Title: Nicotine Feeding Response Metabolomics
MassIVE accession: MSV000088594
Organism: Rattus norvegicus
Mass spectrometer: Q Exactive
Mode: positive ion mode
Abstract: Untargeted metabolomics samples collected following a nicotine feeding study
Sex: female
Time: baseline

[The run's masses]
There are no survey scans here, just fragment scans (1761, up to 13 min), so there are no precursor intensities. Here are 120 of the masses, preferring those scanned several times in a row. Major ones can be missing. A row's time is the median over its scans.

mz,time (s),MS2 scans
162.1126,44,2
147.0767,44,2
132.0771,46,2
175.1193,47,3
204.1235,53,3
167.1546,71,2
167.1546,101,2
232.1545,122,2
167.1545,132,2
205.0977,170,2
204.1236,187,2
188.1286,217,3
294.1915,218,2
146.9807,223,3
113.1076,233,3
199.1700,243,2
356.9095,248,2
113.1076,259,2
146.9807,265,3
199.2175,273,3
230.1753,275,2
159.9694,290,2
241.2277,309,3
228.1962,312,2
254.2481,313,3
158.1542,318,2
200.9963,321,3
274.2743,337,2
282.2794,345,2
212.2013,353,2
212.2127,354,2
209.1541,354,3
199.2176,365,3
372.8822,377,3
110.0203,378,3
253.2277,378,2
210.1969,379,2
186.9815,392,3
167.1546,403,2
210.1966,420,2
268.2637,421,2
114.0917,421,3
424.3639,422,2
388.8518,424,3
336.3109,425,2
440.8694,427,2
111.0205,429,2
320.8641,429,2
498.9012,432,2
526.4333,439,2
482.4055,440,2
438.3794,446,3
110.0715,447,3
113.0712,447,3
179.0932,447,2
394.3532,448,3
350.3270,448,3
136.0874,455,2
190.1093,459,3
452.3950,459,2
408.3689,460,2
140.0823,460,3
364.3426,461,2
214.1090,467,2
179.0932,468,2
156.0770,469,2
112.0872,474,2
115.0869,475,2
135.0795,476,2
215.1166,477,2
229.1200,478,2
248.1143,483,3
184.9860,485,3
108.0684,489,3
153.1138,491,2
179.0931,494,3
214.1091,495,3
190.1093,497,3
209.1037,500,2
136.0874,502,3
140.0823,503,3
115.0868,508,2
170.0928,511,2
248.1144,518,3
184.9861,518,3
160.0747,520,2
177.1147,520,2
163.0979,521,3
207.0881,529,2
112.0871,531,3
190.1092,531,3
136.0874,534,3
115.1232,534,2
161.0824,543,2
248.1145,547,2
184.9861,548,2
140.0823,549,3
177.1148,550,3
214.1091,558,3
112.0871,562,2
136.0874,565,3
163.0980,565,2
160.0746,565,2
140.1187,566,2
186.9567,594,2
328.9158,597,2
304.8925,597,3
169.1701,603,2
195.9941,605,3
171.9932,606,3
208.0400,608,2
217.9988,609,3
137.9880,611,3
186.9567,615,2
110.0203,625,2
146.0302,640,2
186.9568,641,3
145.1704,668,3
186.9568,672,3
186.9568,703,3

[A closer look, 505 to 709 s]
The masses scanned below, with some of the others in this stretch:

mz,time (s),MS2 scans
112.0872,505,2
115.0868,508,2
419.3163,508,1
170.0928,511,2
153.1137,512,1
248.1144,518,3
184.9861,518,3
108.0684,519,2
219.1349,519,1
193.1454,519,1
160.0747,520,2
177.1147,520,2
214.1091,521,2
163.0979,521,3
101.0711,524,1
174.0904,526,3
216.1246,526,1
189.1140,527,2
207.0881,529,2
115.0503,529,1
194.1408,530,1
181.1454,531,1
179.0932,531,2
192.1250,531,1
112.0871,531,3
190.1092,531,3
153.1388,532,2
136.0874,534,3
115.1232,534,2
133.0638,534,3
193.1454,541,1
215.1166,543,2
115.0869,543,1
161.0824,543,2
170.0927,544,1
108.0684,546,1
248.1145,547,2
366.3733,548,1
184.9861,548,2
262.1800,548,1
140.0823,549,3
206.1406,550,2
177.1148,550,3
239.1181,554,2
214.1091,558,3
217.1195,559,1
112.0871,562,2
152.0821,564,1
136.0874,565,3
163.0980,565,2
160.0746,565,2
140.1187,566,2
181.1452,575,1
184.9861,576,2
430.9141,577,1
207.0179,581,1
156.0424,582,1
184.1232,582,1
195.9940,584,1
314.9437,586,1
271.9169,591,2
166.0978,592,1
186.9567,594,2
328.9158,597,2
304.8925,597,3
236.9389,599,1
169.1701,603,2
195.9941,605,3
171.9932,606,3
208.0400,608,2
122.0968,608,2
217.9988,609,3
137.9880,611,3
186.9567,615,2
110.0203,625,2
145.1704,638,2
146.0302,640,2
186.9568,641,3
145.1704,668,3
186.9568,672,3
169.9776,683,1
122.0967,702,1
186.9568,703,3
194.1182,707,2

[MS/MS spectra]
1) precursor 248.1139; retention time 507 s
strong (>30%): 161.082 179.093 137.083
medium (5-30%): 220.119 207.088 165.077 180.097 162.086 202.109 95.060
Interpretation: Tentative composition C11H14N5O2+.
Fragment ions:
  220.119 C10H14N5O+ loss of CO
  207.088 C9H11N4O2+ loss of C2H3N
  202.109 C10H12N5+ loss of CH2O2
  179.093 C8H11N4O+ loss of C3H3NO
  165.077 C7H9N4O+ loss of C4H5NO
  161.082 C8H9N4+ loss of C3H5NO2
  137.083 C6H9N4+
  95.060 C5H7N2+

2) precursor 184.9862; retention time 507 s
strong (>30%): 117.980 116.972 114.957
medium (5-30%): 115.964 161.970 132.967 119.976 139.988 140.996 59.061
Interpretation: Reads as inorganic or metal-containing ion. A better scan would help confirm this.

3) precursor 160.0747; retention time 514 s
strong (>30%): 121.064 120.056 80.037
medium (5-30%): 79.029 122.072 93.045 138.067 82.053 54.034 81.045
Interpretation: Small ions: 93.045 C5H5N2+, 54.034 C3H4N+.

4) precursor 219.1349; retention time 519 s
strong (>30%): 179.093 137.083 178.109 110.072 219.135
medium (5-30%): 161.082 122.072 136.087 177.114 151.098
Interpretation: Composition C10H15N6+; not identified further.
Fragment ions:
  219.135 C10H15N6+ (precursor)
  178.109 C8H12N5+ loss of C2H3N
  161.082 C8H9N4+ loss of C2H6N2
  151.098 C7H11N4+ loss of C3H4N2
  137.083 C6H9N4+ loss of C4H6N2
  136.087 C7H10N3+ loss of C3H5N3
  122.072 C6H8N3+ loss of C4H7N3
  110.072 C5H8N3+

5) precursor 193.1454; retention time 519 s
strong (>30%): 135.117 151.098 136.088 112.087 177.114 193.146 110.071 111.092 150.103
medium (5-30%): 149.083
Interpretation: Tentative composition C10H17N4+. This ion alone may not settle the call.
Fragment ions:
  193.146 C10H17N4+ (precursor)
  151.098 C7H11N4+ loss of C3H6
  150.103 C8H12N3+ loss of C2H5N
  149.083 C7H9N4+ loss of C3H8
  136.088 C7H10N3+ loss of C3H7N
  112.087 C5H10N3+ loss of C5H7N
  111.092 C6H11N2+ loss of C4H6N2
  110.071 C5H8N3+ loss of C5H9N

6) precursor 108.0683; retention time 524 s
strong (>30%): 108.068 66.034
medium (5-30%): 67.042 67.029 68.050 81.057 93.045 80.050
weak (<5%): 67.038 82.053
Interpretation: Precursor loses HCN to 81.057. Small ions: 93.045 C5H5N2+, 80.050 C5H6N+, 68.050 C4H6N+, 67.029 C3H3N2+, 66.034 C4H4N+.

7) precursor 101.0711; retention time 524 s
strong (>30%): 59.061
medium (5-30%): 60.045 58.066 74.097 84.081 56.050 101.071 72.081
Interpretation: Likely formula C4H8N2O ([M+H]+, ion C4H9N2O+).
Fragment ions:
  101.071 C4H9N2O+ (precursor)
  60.045 C2H6NO+ loss of C2H3N
  59.061 C2H7N2+ loss of C2H2O
  58.066 C3H8N+ loss of HNCO
  56.050 C3H6N+ loss of CH3NO

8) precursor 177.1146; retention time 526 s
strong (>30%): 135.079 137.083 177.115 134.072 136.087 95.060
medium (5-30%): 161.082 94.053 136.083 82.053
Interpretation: Tentative composition C9H13N4+. A better scan would help confirm this.
Fragment ions:
  177.115 C9H13N4+ (precursor)
  161.082 C8H9N4+ loss of CH4
  137.083 C6H9N4+ loss of C3H4
  136.087 C7H10N3+ loss of C2H3N
  135.079 C7H9N3+•
  134.072 C7H8N3+ loss of C2H5N
  95.060 C5H7N2+ loss of C4H6N2
  94.053 C5H6N2+•

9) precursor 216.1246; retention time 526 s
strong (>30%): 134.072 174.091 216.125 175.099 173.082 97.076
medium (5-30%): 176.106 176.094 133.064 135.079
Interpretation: Tentative composition C11H14N5+. The call may need more than this one scan.
Fragment ions:
  216.125 C11H14N5+ (precursor)
  176.106 C9H12N4+•
  175.099 C9H11N4+ loss of C2H3N
  174.091 C9H10N4+•
  173.082 C9H9N4+ loss of C2H5N
  135.079 C7H9N3+•
  134.072 C7H8N3+ loss of C4H6N2
  133.064 C7H7N3+•
  97.076 C5H9N2+

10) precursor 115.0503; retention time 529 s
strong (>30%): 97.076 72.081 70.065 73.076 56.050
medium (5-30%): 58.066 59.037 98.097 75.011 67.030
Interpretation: Tentative composition C4H7N2O2+. The call may need more than this one scan. Much of the strong signal is not assigned to this ion.

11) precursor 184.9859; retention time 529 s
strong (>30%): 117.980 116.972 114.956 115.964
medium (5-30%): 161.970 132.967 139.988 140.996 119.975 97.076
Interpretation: Reads as inorganic or metal-containing ion. A better scan would help confirm this.

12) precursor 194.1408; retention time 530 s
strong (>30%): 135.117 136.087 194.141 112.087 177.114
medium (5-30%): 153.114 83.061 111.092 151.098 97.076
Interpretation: Composition C9H16N5+; not identified further. This ion alone may not settle the call.
Fragment ions:
  194.141 C9H16N5+ (precursor)
  153.114 C7H13N4+ loss of C2H3N
  151.098 C7H11N4+ loss of C2H5N
  136.087 C7H10N3+ loss of C2H6N2
  112.087 C5H10N3+ loss of C4H6N2
  111.092 C6H11N2+ loss of C3H5N3
  97.076 C5H9N2+ loss of C4H7N3
  83.061 C4H7N2+

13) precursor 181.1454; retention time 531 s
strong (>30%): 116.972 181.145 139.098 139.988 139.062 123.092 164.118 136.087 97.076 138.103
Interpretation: Composition C9H17N4+; not identified further. A better scan would help confirm this.
Fragment ions:
  181.145 C9H17N4+ (precursor)
  164.118 C9H14N3+ loss of NH3
  139.098 C6H11N4+ loss of C3H6
  138.103 C7H12N3+ loss of C2H5N
  136.087 C7H10N3+ loss of C2H7N
  123.092 C7H11N2+ loss of C2H6N2
  97.076 C5H9N2+ loss of C4H8N2

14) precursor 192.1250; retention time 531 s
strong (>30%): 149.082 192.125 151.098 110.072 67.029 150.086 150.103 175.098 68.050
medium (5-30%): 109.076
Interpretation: Tentative composition C9H14N5+.
Fragment ions:
  192.125 C9H14N5+ (precursor)
  175.098 C9H11N4+ loss of NH3
  151.098 C7H11N4+ loss of C2H3N
  150.103 C8H12N3+ loss of CH2N2
  149.082 C7H9N4+ loss of C2H5N
  110.072 C5H8N3+ loss of C4H6N2
  109.076 C6H9N2+ loss of C3H5N3
  68.050 C4H6N+
  67.029 C3H3N2+

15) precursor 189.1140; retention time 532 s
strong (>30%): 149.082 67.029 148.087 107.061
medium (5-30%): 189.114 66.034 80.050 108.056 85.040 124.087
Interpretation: Tentative composition C10H13N4+.
Fragment ions:
  189.114 C10H13N4+ (precursor)
  149.082 C7H9N4+ loss of C3H4
  148.087 C8H10N3+ loss of C2H3N
  124.087 C6H10N3+ loss of C4H3N
  108.056 C5H6N3+ loss of C5H7N
  107.061 C6H7N2+ loss of C4H6N2
  80.050 C5H6N+
  67.029 C3H3N2+
  66.034 C4H4N+

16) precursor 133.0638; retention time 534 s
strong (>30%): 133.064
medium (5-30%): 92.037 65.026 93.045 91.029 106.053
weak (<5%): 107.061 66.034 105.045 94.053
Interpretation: Precursor loses HCN to 106.053. Small ions: 105.045 C6H5N2+, 93.045 C5H5N2+, 91.029 C5H3N2+, 66.034 C4H4N+.

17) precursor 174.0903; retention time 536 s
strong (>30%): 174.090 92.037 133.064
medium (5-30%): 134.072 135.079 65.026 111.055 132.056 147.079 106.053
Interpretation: Precursor loses HCN to 147.079. Small ions: 134.072 C7H8N3+, 132.056 C7H6N3+.

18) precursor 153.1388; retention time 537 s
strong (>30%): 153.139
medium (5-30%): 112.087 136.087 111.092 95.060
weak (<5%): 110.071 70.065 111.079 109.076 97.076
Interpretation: Composition C9H17N2+; not identified further.

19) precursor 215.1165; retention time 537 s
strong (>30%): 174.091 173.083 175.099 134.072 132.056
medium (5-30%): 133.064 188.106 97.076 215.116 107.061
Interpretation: Precursor loses HCN to 188.106. Small ions: 107.061 C6H7N2+, 97.076 C5H9N2+.

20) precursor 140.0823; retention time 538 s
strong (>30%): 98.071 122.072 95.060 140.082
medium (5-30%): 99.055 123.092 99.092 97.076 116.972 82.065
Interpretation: Likely formula C6H9N3O ([M+H]+, ion C6H10N3O+).
Fragment ions:
  140.082 C6H10N3O+ (precursor)
  122.072 C6H8N3+ loss of H2O
  99.055 C4H7N2O+ loss of C2H3N
  98.071 C4H8N3+ loss of C2H2O
  97.076 C5H9N2+ loss of HNCO
  95.060 C5H7N2+ loss of CH3NO
  82.065 C5H8N+ loss of CH2N2O

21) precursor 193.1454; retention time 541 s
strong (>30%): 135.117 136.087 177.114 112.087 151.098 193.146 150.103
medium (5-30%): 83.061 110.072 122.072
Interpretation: Tentative composition C10H17N4+. The call may need more than this one scan.
Fragment ions:
  193.146 C10H17N4+ (precursor)
  151.098 C7H11N4+ loss of C3H6
  150.103 C8H12N3+ loss of C2H5N
  136.087 C7H10N3+ loss of C3H7N
  122.072 C6H8N3+ loss of C4H9N
  112.087 C5H10N3+ loss of C5H7N
  110.072 C5H8N3+ loss of C5H9N
  83.061 C4H7N2+

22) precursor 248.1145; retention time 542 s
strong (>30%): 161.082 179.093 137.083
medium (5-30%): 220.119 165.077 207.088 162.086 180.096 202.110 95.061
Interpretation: Tentative composition C11H14N5O2+.
Fragment ions:
  220.119 C10H14N5O+ loss of CO
  207.088 C9H11N4O2+ loss of C2H3N
  202.110 C10H12N5+ loss of CH2O2
  179.093 C8H11N4O+ loss of C3H3NO
  165.077 C7H9N4O+ loss of C4H5NO
  161.082 C8H9N4+ loss of C3H5NO2
  137.083 C6H9N4+
  95.061 C5H7N2+

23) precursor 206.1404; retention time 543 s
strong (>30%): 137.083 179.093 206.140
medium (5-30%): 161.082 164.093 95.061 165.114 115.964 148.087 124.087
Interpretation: Tentative composition C10H16N5+.
Fragment ions:
  206.140 C10H16N5+ (precursor)
  165.114 C8H13N4+ loss of C2H3N
  164.093 C7H10N5+ loss of C3H6
  161.082 C8H9N4+ loss of C2H7N
  148.087 C8H10N3+ loss of C2H6N2
  137.083 C6H9N4+ loss of C4H7N
  124.087 C6H10N3+ loss of C4H6N2
  95.061 C5H7N2+

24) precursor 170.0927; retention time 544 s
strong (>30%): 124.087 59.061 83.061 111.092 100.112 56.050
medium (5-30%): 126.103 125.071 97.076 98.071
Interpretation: Likely formula C7H11N3O2 ([M+H]+, ion C7H12N3O2+).
Structure candidates, most likely first:
  0.06 1-Methyl-L-histidine, Cn1cnc(CC(N)C(=O)O)c1 as [M+H]+
  0.06 3-methylhistidine, C[n+]1c[nH]cc1CC(N)C(=O)O as [M+H]+
  0.04 2-(1H-imidazol-5-ylmethylamino)propanoic acid, CC(NCc1cnc[nH]1)C(=O)O as [M+H]+
  0.84 something else
Fragment ions:
  126.103 C6H12N3+ loss of CO2
  125.071 C6H9N2O+ loss of CH3NO
  124.087 C6H10N3+ loss of CH2O2
  111.092 C6H11N2+ loss of CHNO2
  98.071 C4H8N3+ loss of C3H4O2
  97.076 C5H9N2+ loss of C2H3NO2
  83.061 C4H7N2+ loss of C3H5NO2
  59.061 C2H7N2+
  56.050 C3H6N+

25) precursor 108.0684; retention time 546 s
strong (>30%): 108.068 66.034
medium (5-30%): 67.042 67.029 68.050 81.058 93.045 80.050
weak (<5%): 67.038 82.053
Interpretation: Precursor loses HCN to 81.058. Small ions: 93.045 C5H5N2+, 80.050 C5H6N+, 68.050 C4H6N+, 67.029 C3H3N2+, 66.034 C4H4N+.

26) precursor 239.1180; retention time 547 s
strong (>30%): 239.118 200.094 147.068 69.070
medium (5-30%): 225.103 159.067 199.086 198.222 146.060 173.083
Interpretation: Tentative composition C15H15N2O+. The call may need more than this one scan.

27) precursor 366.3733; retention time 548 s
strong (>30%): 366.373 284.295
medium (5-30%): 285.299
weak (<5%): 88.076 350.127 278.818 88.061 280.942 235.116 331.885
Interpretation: Tentative composition C24H48NO+. A better scan would help confirm this.
Fragment ions:
  366.373 C24H48NO+ (precursor)
  284.295 C18H38NO+ loss of C6H10
  88.076 C4H10NO+

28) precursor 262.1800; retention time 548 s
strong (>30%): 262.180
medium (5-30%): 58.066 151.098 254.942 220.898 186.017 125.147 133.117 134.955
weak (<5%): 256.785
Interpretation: Tentative composition C16H24NO2+.

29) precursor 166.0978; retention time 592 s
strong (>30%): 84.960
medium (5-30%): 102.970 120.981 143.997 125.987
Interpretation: Composition C8H12N3O+; not identified further. A better scan would help confirm this. Much of the strong signal is not assigned to this ion.

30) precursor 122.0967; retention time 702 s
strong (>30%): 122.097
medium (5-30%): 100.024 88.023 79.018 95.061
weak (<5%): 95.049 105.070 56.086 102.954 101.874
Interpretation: Composition C8H12N+; not identified further.

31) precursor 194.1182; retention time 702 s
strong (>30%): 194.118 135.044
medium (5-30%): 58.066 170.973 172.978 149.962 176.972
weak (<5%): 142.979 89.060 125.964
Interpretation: Tentative composition C11H16NO2+.
Structure candidates for C11H16NO2 [M]+, most likely first:
  0.28 (3-carboxyphenyl)methyl-trimethylazanium, C[N+](C)(C)Cc1cccc(C(=O)O)c1
  0.05 (4-carboxyphenyl)methyl-trimethylazanium, C[N+](C)(C)Cc1ccc(C(=O)O)cc1
  0.67 something else
Fragment ions:
  194.118 C11H16NO2+ (precursor)
  135.044 C8H7O2+ loss of C3H9N
  58.066 C3H8N+

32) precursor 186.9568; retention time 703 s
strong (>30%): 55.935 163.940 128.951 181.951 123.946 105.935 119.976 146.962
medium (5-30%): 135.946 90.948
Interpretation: Reads as inorganic or metal-containing ion.

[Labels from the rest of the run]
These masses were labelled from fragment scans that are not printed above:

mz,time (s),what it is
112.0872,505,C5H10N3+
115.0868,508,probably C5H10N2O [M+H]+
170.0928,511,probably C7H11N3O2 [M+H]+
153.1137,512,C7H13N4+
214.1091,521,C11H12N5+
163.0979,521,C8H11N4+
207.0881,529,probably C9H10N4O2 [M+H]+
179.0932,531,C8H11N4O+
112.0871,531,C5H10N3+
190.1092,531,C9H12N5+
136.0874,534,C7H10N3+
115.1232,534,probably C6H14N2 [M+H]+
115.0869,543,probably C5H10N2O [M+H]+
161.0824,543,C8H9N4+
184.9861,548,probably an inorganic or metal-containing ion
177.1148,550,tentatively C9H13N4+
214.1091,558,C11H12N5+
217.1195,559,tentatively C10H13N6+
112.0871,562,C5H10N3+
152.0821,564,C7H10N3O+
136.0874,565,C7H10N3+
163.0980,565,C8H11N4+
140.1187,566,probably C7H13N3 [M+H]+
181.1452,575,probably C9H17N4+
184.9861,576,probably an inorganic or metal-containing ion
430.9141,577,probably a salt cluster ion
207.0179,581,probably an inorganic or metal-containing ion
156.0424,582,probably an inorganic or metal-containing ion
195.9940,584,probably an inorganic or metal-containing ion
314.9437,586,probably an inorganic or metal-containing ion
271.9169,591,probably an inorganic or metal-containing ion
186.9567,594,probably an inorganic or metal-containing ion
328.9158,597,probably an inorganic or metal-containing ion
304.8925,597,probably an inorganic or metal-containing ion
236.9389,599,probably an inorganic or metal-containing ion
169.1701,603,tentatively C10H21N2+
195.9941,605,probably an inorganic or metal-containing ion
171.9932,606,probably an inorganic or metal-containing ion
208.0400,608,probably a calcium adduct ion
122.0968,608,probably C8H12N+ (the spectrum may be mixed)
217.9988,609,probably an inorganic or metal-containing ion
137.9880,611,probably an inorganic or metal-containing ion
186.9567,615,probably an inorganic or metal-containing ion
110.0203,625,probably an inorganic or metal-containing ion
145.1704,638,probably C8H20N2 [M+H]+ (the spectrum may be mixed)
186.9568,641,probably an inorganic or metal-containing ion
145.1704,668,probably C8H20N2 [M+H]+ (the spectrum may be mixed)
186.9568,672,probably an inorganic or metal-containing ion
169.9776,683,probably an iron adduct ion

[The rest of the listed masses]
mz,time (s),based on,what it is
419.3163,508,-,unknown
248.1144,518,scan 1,tentatively C11H14N5O2+
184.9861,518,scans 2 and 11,probably an inorganic or metal-containing ion
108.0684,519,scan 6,unknown
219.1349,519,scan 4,C10H15N6+
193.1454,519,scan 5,tentatively C10H17N4+
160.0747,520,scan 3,unknown
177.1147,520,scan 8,tentatively C9H13N4+
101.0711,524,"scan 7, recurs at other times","probably C4H8N2O [M+H]+ (perhaps background, or a peak's tail)"
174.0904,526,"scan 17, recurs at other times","unknown (perhaps background, or a peak's tail)"
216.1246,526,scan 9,tentatively C11H14N5+
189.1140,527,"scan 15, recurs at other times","tentatively C10H13N4+ (perhaps background, or a peak's tail)"
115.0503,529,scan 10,tentatively C4H7N2O2+ (the spectrum may be mixed)
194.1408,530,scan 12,probably C9H16N5+
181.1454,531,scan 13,probably C9H17N4+
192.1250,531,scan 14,tentatively C9H14N5+
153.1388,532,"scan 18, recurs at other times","probably C9H17N2+ (perhaps background, or a peak's tail)"
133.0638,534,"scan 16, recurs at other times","unknown (perhaps background, or a peak's tail)"
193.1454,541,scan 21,tentatively C10H17N4+
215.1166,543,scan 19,unknown
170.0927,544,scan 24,probably C7H11N3O2 [M+H]+
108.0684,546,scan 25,unknown
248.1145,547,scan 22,tentatively C11H14N5O2+
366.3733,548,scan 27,tentatively C24H48NO+
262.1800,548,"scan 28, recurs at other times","tentatively C16H24NO2+ (perhaps background, or a peak's tail)"
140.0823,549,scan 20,probably C6H9N3O [M+H]+
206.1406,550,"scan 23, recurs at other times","tentatively C10H16N5+ (perhaps background, or a peak's tail)"
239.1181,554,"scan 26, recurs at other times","tentatively C15H15N2O+ (perhaps background, or a peak's tail)"
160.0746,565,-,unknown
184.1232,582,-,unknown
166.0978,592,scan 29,probably C8H12N3O+ (the spectrum may be mixed)
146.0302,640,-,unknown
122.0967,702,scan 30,probably C8H12N+
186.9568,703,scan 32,probably an inorganic or metal-containing ion
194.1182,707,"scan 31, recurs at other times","tentatively C11H16NO2+ (perhaps background, or a peak's tail)"